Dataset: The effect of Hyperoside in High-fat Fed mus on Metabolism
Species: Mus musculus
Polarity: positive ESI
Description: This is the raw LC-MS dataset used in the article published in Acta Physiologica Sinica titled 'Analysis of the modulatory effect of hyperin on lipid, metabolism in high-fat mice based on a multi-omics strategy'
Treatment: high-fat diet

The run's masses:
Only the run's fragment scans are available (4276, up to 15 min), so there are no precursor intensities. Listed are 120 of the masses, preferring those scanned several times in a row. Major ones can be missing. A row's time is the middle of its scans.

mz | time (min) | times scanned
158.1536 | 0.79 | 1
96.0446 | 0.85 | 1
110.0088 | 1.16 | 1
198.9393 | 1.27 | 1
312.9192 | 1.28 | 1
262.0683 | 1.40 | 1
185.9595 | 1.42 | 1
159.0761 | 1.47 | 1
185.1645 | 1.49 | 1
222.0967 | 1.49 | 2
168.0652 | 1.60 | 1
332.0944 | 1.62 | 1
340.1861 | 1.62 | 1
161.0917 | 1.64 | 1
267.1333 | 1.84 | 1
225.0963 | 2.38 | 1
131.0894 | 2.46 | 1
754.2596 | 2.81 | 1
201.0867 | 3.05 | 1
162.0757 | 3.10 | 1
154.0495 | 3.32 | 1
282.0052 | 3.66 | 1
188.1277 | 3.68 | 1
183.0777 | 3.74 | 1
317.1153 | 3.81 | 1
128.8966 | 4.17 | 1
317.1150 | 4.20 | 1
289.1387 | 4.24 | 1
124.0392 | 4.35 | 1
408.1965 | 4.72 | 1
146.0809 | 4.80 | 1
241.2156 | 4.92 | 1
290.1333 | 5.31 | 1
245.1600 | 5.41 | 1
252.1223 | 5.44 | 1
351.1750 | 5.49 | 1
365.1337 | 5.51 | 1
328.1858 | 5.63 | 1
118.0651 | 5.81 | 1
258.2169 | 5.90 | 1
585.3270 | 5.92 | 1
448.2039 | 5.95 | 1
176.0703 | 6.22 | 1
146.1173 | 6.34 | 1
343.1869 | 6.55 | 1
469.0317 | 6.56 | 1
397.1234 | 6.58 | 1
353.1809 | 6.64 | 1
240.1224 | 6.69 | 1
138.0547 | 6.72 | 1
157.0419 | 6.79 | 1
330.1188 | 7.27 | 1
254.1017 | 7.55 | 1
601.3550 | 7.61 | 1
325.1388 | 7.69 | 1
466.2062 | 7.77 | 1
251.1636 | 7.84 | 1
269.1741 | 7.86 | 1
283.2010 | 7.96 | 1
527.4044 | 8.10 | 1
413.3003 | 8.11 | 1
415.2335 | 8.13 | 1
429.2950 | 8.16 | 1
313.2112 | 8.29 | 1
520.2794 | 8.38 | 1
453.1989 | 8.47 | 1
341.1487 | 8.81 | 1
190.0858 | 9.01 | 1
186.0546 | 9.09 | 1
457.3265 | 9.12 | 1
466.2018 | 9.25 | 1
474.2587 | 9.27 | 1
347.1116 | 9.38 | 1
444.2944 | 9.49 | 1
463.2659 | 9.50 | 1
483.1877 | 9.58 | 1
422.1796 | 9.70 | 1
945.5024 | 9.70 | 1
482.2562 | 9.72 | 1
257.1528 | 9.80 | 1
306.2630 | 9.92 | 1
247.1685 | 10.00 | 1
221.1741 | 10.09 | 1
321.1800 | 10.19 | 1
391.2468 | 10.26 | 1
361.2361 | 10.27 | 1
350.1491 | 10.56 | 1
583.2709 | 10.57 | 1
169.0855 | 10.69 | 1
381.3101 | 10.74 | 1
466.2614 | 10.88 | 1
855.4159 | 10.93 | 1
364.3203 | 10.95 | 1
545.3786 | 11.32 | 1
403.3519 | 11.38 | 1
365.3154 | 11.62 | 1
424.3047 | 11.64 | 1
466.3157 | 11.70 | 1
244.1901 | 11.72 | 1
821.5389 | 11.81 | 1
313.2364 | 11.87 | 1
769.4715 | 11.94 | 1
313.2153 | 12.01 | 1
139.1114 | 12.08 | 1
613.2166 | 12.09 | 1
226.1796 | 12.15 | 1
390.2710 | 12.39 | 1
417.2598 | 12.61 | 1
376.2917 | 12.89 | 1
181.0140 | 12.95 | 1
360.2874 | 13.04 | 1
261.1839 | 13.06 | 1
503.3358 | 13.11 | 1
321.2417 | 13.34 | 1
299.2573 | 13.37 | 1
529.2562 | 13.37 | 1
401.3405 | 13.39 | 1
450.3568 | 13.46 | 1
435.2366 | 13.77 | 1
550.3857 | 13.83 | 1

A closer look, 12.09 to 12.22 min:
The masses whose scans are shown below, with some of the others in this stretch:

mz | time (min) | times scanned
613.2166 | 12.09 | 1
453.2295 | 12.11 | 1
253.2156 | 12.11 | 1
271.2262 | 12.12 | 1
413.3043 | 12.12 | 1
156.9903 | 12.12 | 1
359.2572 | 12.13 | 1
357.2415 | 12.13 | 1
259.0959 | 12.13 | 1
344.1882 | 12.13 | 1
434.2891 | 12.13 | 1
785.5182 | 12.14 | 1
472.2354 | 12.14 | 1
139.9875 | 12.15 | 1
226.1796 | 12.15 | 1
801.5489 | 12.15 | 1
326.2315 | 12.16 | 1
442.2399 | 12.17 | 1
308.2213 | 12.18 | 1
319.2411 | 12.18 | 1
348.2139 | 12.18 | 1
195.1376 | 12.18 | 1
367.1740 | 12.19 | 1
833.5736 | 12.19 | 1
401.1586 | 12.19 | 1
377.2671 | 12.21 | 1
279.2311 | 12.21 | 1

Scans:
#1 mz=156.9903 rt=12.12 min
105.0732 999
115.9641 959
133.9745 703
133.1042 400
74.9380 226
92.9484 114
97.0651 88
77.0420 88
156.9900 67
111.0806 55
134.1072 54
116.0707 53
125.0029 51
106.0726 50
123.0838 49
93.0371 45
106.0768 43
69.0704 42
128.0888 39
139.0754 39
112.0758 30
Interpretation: No annotation.

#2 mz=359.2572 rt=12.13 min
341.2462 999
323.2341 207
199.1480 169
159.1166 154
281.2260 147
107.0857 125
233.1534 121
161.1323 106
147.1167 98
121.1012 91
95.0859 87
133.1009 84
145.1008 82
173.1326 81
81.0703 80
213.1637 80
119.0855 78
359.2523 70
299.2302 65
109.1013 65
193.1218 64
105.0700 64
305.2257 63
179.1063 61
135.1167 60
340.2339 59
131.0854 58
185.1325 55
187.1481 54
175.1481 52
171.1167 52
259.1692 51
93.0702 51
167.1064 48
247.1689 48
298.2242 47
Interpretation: Composition C23H35O3+; not identified further.

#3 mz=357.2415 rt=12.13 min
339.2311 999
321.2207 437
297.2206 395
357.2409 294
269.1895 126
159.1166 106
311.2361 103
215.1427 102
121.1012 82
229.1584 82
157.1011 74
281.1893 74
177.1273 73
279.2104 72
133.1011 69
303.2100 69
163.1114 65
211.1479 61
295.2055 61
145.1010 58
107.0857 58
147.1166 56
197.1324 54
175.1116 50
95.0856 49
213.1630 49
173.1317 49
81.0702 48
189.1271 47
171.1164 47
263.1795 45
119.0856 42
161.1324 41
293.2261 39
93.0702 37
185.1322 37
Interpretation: Fragment formulas: 339.2311 C23H31O2+, 321.2207 C23H29O+, 297.2206 C21H29O+, 159.1166 C12H15+. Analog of 9-acetyl-17-hydroxy-10,14-dimethyl-20-oxahexacyclo[11.9.0.0<2,10>.0<4,9>.0<14, 19>.0<19,21>]docosane (CC(=O)C12CCCCC1CC1C3CC4OC45CC(O)CCC5(C)C3CCC12C); mass difference -30.0470, -C2H6. Formula C23H32O3, [M+H]+. The scaffold is a hypothesis.

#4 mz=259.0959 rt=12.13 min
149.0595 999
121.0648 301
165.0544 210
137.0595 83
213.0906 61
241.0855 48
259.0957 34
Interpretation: Composition C15H15O4+; not identified further. Confidence 1.00. Class: Stilbenes.

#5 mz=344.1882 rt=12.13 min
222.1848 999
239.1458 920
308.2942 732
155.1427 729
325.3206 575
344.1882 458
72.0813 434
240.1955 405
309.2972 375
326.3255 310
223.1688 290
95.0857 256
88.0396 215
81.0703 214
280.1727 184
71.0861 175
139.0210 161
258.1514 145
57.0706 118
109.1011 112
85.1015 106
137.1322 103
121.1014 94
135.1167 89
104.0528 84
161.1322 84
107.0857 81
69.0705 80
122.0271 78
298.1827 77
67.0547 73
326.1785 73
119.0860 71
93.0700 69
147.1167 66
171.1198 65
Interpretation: Neutral losses: CH2O2 + H2O to 280.1727. Likely formula C17H29NO4S ([M+H]+, ion C17H30NO4S+). Confidence 0.74.

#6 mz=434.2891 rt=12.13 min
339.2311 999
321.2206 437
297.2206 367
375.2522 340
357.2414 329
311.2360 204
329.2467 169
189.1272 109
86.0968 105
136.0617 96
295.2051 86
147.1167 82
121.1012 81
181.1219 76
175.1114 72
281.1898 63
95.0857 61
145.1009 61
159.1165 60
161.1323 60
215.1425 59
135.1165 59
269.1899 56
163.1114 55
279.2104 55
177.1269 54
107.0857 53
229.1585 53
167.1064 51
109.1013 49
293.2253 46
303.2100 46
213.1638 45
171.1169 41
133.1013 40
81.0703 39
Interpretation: Composition C25H40NO5+; not identified further. Confidence 0.98. Class: Steroids and steroid derivatives.

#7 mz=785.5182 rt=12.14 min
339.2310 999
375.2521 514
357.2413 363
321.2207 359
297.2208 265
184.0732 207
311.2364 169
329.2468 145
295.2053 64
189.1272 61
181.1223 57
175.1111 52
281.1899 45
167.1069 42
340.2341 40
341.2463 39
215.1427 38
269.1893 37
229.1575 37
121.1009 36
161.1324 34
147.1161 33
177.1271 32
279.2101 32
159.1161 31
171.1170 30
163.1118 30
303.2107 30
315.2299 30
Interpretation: Assigned product ions: 375.2521 C23H35O4+, 357.2413 C23H33O3+, 339.2310 C23H31O2+, 321.2207 C23H29O+, 311.2364 C22H31O+, 297.2208 C21H29O+. Best ion formula, uncertain: C46H73O10+. Confidence 0.72.

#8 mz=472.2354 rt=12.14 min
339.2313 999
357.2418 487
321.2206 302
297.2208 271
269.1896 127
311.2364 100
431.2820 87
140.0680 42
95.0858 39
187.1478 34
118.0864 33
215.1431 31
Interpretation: Assigned product ions: 297.2208 C21H29O+, 269.1896 C19H25O+. Likely formula C23H34O7S ([M+NH4]+, ion C23H38NO7S+). Some main peaks are unassigned, so the spectrum may be mixed.

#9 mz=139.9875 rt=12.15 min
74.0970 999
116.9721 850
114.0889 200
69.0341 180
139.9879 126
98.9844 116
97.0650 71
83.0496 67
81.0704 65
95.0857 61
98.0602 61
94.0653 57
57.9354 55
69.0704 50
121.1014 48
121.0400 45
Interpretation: Not annotated.

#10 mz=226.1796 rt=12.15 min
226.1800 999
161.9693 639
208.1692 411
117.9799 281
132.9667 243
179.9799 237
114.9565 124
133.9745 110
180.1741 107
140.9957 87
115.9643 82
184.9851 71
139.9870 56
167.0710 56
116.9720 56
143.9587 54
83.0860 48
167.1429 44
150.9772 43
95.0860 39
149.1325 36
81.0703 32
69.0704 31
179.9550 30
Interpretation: Neutral losses: H2O to 208.1692, CH2O2 to 180.1741. Fragments: 208.1692 C13H22NO+, 180.1741 C12H22N+, 167.1429 C11H19O+, 83.0860 C6H11+. Likely formula C13H23NO2 ([M+H]+, ion C13H24NO2+). Some main peaks are unassigned, so the spectrum may be mixed.

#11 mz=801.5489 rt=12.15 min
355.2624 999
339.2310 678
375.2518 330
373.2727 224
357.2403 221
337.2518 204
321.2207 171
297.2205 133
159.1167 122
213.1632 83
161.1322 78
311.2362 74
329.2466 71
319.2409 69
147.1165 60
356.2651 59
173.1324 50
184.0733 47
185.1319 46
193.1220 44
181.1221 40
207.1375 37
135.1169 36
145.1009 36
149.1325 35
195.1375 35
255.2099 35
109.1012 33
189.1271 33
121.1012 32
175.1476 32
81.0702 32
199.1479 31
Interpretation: Small ions: 161.1322 C12H17+, 159.1167 C12H15+, 147.1165 C11H15+.

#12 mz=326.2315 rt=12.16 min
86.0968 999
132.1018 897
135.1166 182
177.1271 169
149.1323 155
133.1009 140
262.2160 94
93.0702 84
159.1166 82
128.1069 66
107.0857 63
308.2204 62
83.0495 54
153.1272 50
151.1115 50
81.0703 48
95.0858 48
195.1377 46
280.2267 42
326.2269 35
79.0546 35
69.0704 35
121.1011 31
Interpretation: Peaks explained: 177.1271 C12H17O+, 149.1323 C11H17+, 135.1166 C10H15+, 133.1009 C10H13+, 132.1018 C6H14NO2+, 86.0968 C5H12N+. Likely formula C18H31NO4 ([M+H]+, ion C18H32NO4+). Confidence 0.70. Class: Carboxylic acids and derivatives.
Possible structures for C18H31NO4 [M+H]+ (probability): N-<9,10-dihydrojasmonoyl>-(S)-isoleucine, CCCCCC1C(=O)CCC1CC(=O)NC(C(=O)O)C(C)CC 0.21; something else 0.79

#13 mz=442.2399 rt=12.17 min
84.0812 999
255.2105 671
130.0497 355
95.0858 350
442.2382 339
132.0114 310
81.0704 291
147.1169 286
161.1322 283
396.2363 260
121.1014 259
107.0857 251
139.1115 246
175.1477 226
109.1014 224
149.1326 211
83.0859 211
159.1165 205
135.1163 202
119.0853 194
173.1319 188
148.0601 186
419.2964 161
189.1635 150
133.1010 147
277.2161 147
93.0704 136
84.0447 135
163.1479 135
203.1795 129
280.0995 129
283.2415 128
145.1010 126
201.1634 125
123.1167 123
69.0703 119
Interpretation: Assigned product ions: 255.2105 C19H27+, 130.0497 C5H8NO3+, 95.0858 C7H11+, 84.0812 C5H10N+. Best ion formula, uncertain: C26H36NO3S+. Confidence 0.55.

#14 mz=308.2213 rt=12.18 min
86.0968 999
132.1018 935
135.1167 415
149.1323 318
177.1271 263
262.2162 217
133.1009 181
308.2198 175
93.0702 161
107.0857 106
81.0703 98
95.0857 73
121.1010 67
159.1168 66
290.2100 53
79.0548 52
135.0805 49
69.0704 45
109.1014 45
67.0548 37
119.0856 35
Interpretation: Appears at about the same time as scan 12, and the two masses fit one molecule, C18H31NO4, as [M+H]+ there and [M+H-H2O]+ here. That would make the ion C18H30NO3+.

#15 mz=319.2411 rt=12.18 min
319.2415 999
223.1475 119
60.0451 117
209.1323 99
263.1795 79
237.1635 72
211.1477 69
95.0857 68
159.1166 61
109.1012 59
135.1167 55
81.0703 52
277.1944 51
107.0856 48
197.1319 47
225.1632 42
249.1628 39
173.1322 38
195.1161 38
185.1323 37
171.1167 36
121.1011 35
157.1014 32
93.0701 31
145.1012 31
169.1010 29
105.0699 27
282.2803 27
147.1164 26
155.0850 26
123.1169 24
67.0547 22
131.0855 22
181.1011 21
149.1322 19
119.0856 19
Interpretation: Neutral losses: C3H6 to 277.1944, C4H8 to 263.1795. Best ion formula, uncertain: C24H31+. This spectrum alone may not be enough to confirm it. Confidence 0.70.

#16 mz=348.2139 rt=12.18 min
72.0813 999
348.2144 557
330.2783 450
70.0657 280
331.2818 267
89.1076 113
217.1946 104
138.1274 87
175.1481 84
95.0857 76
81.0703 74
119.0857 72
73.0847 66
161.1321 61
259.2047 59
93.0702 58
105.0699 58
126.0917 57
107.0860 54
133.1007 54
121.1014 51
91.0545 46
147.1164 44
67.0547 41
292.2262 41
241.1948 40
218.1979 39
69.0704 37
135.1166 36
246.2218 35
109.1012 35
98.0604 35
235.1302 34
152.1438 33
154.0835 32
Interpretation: Appears at about the same time as scan 12, and together they fit one molecule, C18H31NO4, as [M+H]+ there and [M+Na]+ here. So this ion is probably C18H31NNaO4+.

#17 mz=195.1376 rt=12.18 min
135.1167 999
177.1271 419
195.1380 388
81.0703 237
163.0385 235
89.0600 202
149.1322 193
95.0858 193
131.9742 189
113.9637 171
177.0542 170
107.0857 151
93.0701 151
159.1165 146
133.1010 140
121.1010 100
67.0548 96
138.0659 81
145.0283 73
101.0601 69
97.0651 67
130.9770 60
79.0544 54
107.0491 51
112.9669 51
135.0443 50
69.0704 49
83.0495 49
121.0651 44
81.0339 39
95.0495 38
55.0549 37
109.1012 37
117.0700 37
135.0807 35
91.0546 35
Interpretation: Composition C12H19O2+; not identified further. Confidence 1.00.

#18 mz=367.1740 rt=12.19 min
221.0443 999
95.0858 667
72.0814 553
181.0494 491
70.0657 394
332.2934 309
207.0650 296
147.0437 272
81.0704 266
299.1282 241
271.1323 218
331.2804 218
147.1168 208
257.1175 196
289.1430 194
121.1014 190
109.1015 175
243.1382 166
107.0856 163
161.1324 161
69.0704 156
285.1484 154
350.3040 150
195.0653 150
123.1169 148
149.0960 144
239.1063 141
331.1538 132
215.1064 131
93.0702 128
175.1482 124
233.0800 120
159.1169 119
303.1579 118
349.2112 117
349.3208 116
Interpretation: Neutral losses: 2 H2O to 331.1538, CH2O2 + H2O to 303.1579. Small ions: 147.1168 C11H15+, 121.1014 C9H13+, 109.1015 C8H13+, 107.0856 C8H11+, 95.0858 C7H11+.

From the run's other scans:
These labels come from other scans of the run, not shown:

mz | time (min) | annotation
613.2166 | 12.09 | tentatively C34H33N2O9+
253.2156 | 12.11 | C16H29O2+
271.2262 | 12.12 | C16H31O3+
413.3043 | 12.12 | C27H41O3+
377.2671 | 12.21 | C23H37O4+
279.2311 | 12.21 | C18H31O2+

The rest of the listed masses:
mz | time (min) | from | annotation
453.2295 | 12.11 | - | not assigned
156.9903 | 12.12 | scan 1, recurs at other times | not assigned (perhaps background, or a peak's tail)
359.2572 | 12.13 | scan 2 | probably C23H35O3+
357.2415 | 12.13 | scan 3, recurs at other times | probably C23H32O3 [M+H]+ (perhaps background, or a peak's tail)
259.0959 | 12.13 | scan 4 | C15H15O4+
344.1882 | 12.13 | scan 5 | probably C17H29NO4S [M+H]+
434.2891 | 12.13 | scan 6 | C25H40NO5+
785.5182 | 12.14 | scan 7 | tentatively C46H73O10+
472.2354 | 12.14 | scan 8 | probably C23H34O7S [M+NH4]+ (the spectrum may be mixed)
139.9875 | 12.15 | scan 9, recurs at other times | not assigned (perhaps background, or a peak's tail)
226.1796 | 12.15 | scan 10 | probably C13H23NO2 [M+H]+ (the spectrum may be mixed)
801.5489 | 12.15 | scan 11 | not assigned
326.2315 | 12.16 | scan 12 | probably C18H31NO4 [M+H]+
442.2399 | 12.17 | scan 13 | tentatively C26H36NO3S+
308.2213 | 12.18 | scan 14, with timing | probably [M+H-H2O]+ of the molecule that gives 326.2315 (C18H31NO4)
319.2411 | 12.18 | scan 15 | tentatively C24H31+
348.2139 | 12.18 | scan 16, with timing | probably [M+Na]+ of the molecule that gives 326.2315 (C18H31NO4)
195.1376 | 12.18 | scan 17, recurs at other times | C12H19O2+ (perhaps background, or a peak's tail)
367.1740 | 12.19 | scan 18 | not assigned
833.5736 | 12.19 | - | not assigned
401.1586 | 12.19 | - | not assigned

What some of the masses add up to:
- At 12.16 min, 3 masses probably come from one molecule, C18H31NO4: 326.2315 [M+H]+, 348.2139 [M+Na]+ and 308.2213 [M+H-H2O]+.